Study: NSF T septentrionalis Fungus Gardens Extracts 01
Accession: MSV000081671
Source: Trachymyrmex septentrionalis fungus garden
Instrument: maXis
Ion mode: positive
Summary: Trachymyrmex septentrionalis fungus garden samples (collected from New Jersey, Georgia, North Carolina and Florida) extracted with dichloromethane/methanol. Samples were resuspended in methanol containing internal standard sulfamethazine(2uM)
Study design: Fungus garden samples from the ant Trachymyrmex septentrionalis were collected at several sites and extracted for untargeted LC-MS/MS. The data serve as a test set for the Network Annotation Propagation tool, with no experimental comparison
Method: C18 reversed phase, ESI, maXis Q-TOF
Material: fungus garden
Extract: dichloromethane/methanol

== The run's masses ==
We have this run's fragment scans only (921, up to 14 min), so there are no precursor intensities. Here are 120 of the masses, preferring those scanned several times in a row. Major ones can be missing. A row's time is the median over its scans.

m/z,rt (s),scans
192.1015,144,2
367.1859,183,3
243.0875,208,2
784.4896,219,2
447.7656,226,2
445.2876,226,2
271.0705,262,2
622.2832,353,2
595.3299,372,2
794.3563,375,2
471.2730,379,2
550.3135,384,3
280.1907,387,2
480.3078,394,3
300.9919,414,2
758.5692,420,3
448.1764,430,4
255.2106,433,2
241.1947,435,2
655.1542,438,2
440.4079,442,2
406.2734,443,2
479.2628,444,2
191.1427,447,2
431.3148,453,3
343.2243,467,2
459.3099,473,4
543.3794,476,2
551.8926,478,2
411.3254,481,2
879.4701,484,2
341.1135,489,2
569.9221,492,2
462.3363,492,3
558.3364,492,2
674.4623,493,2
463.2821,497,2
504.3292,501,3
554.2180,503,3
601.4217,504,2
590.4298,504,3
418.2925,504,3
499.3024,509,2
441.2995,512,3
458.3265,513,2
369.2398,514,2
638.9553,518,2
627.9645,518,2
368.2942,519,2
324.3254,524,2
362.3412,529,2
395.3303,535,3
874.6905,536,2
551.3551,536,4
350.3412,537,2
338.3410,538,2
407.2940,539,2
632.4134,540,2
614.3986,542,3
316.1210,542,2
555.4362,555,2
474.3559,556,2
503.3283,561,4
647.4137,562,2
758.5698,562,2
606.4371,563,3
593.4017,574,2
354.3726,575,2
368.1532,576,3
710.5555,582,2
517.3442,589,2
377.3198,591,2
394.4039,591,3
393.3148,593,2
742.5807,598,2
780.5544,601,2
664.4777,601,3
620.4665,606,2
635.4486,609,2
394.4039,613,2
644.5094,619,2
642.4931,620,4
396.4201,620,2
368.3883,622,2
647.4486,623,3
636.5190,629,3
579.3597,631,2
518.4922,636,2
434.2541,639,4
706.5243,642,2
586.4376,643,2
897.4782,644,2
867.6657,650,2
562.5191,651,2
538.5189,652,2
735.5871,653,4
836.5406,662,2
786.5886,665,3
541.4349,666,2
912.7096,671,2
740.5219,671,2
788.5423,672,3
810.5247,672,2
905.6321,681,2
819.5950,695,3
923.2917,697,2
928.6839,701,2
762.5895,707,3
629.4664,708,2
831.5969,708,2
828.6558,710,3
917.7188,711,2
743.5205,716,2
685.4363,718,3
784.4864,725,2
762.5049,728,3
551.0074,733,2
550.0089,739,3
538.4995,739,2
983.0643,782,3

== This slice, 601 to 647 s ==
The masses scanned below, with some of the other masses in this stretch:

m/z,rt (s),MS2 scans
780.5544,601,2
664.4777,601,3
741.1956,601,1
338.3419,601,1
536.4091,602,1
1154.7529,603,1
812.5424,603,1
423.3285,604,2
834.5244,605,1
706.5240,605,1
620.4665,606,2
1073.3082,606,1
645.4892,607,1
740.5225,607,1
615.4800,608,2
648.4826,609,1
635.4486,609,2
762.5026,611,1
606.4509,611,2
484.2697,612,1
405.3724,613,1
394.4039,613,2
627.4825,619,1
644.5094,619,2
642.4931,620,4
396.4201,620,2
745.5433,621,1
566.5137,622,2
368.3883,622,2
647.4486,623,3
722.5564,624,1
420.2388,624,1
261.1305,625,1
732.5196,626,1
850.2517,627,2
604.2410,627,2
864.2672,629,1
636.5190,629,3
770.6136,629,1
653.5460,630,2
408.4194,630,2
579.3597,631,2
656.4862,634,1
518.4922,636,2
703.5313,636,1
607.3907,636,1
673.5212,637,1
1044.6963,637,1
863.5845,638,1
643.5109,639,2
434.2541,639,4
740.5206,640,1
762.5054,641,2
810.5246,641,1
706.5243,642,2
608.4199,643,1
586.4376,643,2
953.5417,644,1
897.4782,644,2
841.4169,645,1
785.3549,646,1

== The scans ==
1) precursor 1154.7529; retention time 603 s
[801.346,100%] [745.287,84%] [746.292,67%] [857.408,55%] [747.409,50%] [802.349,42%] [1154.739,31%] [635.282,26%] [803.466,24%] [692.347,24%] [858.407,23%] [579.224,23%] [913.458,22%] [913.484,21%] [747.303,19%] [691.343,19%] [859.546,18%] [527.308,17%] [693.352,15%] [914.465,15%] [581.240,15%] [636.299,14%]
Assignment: Tentative composition C54H100N13O14+.
Annotated peaks: 691.343 C31H47N8O10+; 745.287 C26H41N12O14+; 746.292 C26H42N12O14+•; 747.303 C26H43N12O14+; 747.409 C29H55N12O11+; 801.346 C30H49N12O14+; 857.408 C34H57N12O14+; 858.407 C33H56N13O14+; 913.484 C39H67N11O14+•; 914.465 C37H64N13O14+; 1154.739 C54H100N13O14+ precursor

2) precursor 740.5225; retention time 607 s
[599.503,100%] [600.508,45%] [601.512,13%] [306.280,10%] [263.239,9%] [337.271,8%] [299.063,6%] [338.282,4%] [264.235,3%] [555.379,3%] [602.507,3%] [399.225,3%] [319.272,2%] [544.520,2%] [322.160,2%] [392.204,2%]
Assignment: phosphatidylethanolamine; PE 36:4; C41H74NO8P; [M+H]+. Sum composition; the individual chains are not resolved.
Annotated peaks: 306.280 C20H36NO+; 338.282 C17H41NO3P+; 599.503 C39H67O4+

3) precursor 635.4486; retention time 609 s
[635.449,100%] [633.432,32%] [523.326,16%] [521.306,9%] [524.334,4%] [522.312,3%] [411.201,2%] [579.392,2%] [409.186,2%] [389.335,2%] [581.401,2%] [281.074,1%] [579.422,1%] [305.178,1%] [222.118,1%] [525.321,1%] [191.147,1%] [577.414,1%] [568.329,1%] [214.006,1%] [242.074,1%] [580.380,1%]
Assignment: Tentative composition C35H64NaO8+. This ion alone may not settle the call.

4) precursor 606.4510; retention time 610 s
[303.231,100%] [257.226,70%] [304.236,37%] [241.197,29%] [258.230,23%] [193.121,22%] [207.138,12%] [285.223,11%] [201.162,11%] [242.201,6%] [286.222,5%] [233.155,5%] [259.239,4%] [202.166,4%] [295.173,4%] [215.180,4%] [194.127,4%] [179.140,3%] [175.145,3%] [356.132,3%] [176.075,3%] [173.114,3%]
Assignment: Tentative composition C39H60NO4+. A better scan would help confirm this.
Annotated peaks: 207.138 C13H19O2+; 257.226 C19H29+; 303.231 C20H31O2+

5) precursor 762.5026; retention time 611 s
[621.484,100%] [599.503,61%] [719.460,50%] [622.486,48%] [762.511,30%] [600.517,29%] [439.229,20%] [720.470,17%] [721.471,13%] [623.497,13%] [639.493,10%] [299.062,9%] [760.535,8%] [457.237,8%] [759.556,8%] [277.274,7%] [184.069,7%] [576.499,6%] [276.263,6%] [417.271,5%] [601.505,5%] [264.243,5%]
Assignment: Elutes with scan 2, and the two masses fit one molecule, C41H74NO8P, as [M+H]+ there and [M+Na]+ here. The ion is then C41H74NNaO8P+.
Annotated peaks: 457.237 C23H38O7P+; 576.499 C36H66NO4+; 621.484 C39H66NaO4+; 719.460 C39H69NaO8P+; 720.470 C39H70NaO8P+•; 762.511 C41H74NNaO8P+ precursor

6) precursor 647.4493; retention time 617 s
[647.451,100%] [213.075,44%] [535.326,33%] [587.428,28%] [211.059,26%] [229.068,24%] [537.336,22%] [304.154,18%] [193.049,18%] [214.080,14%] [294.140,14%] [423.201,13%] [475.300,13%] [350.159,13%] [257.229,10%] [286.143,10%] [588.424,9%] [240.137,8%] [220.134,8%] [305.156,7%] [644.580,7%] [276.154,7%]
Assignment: Ion C36H64NaO8+, likely [M+Na]+ of C36H64O8; structure open. A better scan would help confirm this.
Annotated peaks: 193.049 C10H9O4+; 211.059 C10H11O5+; 213.075 C10H13O5+; 229.068 C8H14NaO6+; 423.201 C20H32NaO8+; 535.326 C28H48NaO8+; 587.428 C34H60NaO6+; 647.451 C36H64NaO8+ precursor

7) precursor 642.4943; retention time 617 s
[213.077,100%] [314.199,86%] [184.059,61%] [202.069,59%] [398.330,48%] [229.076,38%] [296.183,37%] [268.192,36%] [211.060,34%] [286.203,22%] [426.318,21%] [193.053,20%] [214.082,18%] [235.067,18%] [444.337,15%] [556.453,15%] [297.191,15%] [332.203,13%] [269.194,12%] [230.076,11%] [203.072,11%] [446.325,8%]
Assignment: Comes out with scan 6, and together they fit one molecule, C36H64O8, as [M+Na]+ there and [M+NH4]+ here. The ion is then C36H68NO8+.

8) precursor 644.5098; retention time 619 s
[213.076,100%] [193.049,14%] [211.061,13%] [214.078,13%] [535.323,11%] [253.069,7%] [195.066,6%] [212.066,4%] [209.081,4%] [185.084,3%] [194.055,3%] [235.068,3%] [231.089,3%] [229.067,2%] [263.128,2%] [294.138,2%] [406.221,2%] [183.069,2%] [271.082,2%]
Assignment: Tentative composition C36H70NO8+. A better scan would help confirm this.
Annotated peaks: 193.049 C10H9O4+; 195.066 C10H11O4+; 213.076 C10H13O5+

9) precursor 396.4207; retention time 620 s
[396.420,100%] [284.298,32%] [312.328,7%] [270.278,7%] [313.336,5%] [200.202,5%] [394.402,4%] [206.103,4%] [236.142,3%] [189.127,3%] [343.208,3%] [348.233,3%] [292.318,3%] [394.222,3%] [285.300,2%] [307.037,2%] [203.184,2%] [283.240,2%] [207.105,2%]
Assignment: Tentative composition C26H54NO+. A better scan would help confirm this.

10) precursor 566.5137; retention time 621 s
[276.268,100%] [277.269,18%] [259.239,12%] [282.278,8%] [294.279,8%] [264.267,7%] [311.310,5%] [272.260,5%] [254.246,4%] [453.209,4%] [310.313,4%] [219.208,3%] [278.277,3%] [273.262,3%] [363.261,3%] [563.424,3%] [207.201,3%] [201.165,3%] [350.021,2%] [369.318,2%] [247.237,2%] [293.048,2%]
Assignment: Composition C35H68NO4+; not identified further. A better scan would help confirm this.
Annotated peaks: 276.268 C19H34N+; 282.278 C18H36NO+; 294.279 C19H36NO+

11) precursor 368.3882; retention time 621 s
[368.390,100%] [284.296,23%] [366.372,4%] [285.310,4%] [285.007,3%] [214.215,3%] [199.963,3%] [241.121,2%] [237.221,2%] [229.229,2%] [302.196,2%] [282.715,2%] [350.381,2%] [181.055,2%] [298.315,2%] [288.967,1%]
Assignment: Tentative composition C24H50NO+.

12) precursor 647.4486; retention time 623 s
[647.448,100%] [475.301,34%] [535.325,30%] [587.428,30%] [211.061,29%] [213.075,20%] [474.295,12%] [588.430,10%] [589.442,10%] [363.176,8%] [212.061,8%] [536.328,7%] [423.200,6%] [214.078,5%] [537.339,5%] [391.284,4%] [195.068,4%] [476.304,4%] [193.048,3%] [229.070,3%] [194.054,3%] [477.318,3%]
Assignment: Ion C36H64NaO8+, likely [M+Na]+ of C36H64O8; structure open.
Annotated peaks: 193.048 C10H9O4+; 211.061 C10H11O5+; 213.075 C10H13O5+; 229.070 C10H13O6+; 391.284 C24H39O4+; 423.200 C20H32NaO8+; 474.295 C26H43NaO6+•; 475.301 C26H44NaO6+; 477.318 C26H46NaO6+; 535.325 C28H48NaO8+; 587.428 C34H60NaO6+; 589.442 C34H62NaO6+; 647.448 C36H64NaO8+ precursor

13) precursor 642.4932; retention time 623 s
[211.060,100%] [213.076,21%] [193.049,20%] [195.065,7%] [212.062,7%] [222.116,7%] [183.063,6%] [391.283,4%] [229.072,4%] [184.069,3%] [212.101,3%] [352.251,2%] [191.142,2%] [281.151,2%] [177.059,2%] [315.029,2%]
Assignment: Elutes with scan 6, and together they fit one molecule, C36H64O8, as [M+Na]+ there and [M+NH4]+ here. That would make the ion C36H68NO8+.
Annotated peaks: 193.049 C10H9O4+; 195.065 C10H11O4+; 211.060 C10H11O5+; 213.076 C10H13O5+

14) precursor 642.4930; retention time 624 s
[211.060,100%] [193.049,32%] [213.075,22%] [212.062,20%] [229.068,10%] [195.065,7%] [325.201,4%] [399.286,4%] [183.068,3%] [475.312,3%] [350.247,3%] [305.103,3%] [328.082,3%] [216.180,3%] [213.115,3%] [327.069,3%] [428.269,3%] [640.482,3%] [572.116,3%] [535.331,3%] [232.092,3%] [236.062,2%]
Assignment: Appears at about the same time as scan 6, and together they fit one molecule, C36H64O8, as [M+Na]+ there and [M+NH4]+ here. That would make the ion C36H68NO8+.
Annotated peaks: 193.049 C10H9O4+; 195.065 C10H11O4+; 211.060 C10H11O5+; 213.075 C10H13O5+

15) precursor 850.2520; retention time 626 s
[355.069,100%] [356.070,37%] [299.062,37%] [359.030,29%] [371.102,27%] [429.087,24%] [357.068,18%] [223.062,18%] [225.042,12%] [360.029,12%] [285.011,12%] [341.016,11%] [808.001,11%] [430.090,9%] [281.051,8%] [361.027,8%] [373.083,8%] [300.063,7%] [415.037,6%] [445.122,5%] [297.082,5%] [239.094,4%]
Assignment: Reads as siloxane background ion.

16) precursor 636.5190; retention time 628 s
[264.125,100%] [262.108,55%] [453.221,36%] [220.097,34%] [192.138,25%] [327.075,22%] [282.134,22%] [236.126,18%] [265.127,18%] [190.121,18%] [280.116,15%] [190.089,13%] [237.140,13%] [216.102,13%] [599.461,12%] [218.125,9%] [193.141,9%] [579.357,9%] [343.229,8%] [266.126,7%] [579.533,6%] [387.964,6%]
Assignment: Tentative composition C38H70NO6+. A better scan would help confirm this.

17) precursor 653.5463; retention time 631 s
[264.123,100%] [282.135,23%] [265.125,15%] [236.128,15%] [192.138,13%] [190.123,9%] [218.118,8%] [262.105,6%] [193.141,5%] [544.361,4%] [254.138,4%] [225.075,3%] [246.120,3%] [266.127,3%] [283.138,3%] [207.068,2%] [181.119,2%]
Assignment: Tentative composition C38H73N2O6+. This ion alone may not settle the call.
Annotated peaks: 190.123 C12H16NO+; 192.138 C12H18NO+; 218.118 C13H16NO2+; 236.128 C13H18NO3+; 264.123 C14H18NO4+; 282.135 C14H20NO5+

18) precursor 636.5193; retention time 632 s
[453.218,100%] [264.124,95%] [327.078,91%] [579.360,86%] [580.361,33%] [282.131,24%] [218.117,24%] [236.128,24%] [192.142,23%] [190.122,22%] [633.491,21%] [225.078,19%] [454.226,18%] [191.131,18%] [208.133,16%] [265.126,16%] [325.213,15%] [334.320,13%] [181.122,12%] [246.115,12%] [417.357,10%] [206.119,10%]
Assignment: Tentative composition C38H70NO6+. A better scan would help confirm this.

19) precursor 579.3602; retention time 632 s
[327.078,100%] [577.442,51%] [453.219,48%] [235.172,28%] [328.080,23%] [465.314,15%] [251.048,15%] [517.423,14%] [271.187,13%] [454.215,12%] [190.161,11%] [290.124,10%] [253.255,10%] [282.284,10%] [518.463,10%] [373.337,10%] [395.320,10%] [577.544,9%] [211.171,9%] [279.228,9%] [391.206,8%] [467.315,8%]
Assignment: Tentative composition C36H52O4P+.

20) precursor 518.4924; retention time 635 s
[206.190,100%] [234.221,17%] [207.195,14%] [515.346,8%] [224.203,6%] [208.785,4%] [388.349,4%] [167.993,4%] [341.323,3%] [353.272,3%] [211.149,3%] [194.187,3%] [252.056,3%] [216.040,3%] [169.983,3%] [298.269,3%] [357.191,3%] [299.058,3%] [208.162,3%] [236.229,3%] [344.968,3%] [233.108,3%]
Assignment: Tentatively the lipid Cer 34:2;O2 (C34H65NO3, [M+H-H2O]+). A better scan would help confirm this.
Annotated peaks: 206.190 C14H24N+; 234.221 C16H28N+

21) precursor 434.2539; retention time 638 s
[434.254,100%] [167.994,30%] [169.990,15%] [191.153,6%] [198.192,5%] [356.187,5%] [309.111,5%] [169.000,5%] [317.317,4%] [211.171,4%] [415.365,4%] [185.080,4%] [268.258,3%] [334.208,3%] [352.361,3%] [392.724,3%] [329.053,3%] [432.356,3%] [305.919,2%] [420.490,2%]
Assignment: Tentative composition C24H36NO6+. A better scan would help confirm this.

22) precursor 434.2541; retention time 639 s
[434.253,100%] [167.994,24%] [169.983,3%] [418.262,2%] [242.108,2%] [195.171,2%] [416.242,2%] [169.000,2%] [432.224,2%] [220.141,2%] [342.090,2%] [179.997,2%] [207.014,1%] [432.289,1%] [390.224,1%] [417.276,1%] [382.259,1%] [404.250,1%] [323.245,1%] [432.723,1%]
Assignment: Tentative composition C24H36NO6+. A better scan would help confirm this.

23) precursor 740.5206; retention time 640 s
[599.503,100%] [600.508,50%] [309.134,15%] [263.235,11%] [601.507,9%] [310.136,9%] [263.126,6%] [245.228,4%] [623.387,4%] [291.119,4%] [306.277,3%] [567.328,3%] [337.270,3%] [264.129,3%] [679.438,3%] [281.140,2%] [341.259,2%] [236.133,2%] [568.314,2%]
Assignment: Fragments are those of a phosphatidylethanolamine. Mass fits PE 36:4, C41H74NO8P, as [M+H]+.
Annotated peaks: 291.119 C9H24O8P+; 599.503 C39H67O4+; 600.508 C35H71NO4P+

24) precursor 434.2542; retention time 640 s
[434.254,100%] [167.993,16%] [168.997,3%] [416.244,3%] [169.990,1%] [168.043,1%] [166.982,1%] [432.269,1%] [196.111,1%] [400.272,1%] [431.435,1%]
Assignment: Tentative composition C25H40NOS2+.
Annotated peaks: 167.993 C7H6NS2+; 416.244 C25H38NS2+; 434.254 C25H40NOS2+ precursor
Structure candidates for C25H39NOS2 [M+H]+, most likely first: CCCCCCCCCCCCCCCCCC(=O)Sc1nc2ccccc2s1 (in silico): 11%; other: 89%

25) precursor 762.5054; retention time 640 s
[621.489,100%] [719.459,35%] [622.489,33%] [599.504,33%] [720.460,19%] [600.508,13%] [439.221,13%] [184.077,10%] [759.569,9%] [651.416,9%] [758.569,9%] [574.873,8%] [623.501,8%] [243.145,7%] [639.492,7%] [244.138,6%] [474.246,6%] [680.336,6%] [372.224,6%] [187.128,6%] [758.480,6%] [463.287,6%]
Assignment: Appears at about the same time as scan 23, and the two masses fit one molecule, C41H74NO8P, as [M+H]+ there and [M+Na]+ here. The ion is then C41H74NNaO8P+.
Annotated peaks: 439.221 C21H37NaO6P+; 599.504 C39H67O4+; 621.489 C37H68NO4P+•; 719.459 C39H69NaO8P+; 720.460 C38H68NNaO8P+

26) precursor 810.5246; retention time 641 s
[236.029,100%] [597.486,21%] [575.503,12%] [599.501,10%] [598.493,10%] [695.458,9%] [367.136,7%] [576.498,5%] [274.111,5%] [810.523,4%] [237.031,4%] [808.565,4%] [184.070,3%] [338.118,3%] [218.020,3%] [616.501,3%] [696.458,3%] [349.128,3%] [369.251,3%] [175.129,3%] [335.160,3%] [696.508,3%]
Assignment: Ion C42H78NNaO10P+, likely [M+Na]+ of C42H78NO10P; structure open. Likely class: Glycerophospholipids.
Annotated peaks: 236.029 C5H12NNaO6P+; 575.503 C37H67O4+; 810.523 C42H78NNaO10P+ precursor

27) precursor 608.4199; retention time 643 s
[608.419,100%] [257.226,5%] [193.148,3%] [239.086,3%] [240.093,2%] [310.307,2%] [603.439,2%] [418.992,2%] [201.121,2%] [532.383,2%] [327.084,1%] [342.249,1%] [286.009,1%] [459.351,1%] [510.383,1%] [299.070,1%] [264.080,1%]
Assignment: Tentative composition C36H60NNaO3P+. This ion alone may not settle the call.

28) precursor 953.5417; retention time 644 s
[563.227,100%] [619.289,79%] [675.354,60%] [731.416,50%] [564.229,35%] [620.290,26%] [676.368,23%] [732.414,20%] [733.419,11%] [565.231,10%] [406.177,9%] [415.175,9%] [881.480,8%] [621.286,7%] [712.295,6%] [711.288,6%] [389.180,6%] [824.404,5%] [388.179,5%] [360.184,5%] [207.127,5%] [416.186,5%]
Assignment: Tentative composition C56H74N4NaO8+. This ion alone may not settle the call.
Annotated peaks: 416.186 C26H26NO4+; 676.368 C37H53N2NaO8+•; 732.414 C47H55N3NaO3+; 881.480 C52H66N4NaO7+

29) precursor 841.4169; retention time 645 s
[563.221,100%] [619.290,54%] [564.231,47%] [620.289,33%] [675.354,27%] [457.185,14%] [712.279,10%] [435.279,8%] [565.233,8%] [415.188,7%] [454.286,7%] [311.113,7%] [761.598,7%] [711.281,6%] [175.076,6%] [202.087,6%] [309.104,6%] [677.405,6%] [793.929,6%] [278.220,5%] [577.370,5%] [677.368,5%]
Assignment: Tentative composition C49H61O12+. A better scan would help confirm this.

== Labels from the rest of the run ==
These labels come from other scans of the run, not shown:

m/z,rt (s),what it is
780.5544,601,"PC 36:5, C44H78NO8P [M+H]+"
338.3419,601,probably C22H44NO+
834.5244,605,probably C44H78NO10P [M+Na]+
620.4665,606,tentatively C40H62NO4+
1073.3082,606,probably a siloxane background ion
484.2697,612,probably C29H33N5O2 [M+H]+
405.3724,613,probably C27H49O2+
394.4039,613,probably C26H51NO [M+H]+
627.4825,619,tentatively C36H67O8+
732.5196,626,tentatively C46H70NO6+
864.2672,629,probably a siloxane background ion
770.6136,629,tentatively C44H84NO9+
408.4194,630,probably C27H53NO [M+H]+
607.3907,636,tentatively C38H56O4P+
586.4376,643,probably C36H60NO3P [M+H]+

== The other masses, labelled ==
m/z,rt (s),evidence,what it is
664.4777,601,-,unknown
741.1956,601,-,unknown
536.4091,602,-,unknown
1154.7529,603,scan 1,tentatively C54H100N13O14+
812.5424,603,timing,probably [M+H]+ of the molecule that gives 834.5244 (C44H78NO10P)
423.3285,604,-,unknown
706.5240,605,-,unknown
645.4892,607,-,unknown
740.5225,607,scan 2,"PE 36:4, C41H74NO8P [M+H]+"
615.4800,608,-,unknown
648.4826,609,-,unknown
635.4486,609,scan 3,tentatively C35H64NaO8+
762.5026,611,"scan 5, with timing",probably [M+Na]+ of the molecule that gives 740.5225 (PE 36:4)
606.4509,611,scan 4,tentatively C39H60NO4+
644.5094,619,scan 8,tentatively C36H70NO8+
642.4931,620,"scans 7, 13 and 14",probably C36H64O8 [M+NH4]+
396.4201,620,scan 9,tentatively C26H54NO+
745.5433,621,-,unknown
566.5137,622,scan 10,probably C35H68NO4+
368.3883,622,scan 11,tentatively C24H50NO+
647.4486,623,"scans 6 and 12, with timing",probably [M+Na]+ of the molecule that gives 642.4931 (C36H64O8)
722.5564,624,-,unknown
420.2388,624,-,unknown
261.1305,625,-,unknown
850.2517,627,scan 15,probably a siloxane background ion
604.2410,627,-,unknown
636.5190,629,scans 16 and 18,tentatively C38H70NO6+
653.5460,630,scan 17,tentatively C38H73N2O6+
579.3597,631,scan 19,tentatively C36H52O4P+
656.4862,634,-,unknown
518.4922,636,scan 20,"tentatively Cer 34:2;O2, C34H65NO3 [M+H-H2O]+"
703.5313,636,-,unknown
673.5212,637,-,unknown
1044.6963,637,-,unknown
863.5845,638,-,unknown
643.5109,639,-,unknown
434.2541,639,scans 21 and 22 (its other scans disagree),tentatively C24H36NO6+
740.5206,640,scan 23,"PE 36:4, C41H74NO8P [M+H]+"
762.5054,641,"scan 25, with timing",probably [M+Na]+ of the molecule that gives 740.5206 (PE 36:4)
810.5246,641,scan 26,probably C42H78NO10P [M+Na]+
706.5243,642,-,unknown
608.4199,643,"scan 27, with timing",probably [M+Na]+ of the molecule that gives 586.4376 (C36H60NO3P)
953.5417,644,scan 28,tentatively C56H74N4NaO8+
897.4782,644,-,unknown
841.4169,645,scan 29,tentatively C49H61O12+
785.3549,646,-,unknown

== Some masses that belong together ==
- At 605 s, 2 masses probably come from one molecule, C44H78NO10P: 834.5244 [M+Na]+ and 812.5424 [M+H]+.
- At 607 s, 2 masses probably come from one molecule, PE 36:4 (C41H74NO8P): 740.5225 [M+H]+ and 762.5026 [M+Na]+.
- At 620 s, 2 masses probably come from one molecule, C36H64O8: 642.4931 [M+NH4]+ and 647.4486 [M+Na]+.
- At 640 s, 2 masses probably come from one molecule, PE 36:4 (C41H74NO8P): 740.5206 [M+H]+ and 762.5054 [M+Na]+.
- At 643 s, 2 masses probably come from one molecule, C36H60NO3P: 586.4376 [M+H]+ and 608.4199 [M+Na]+.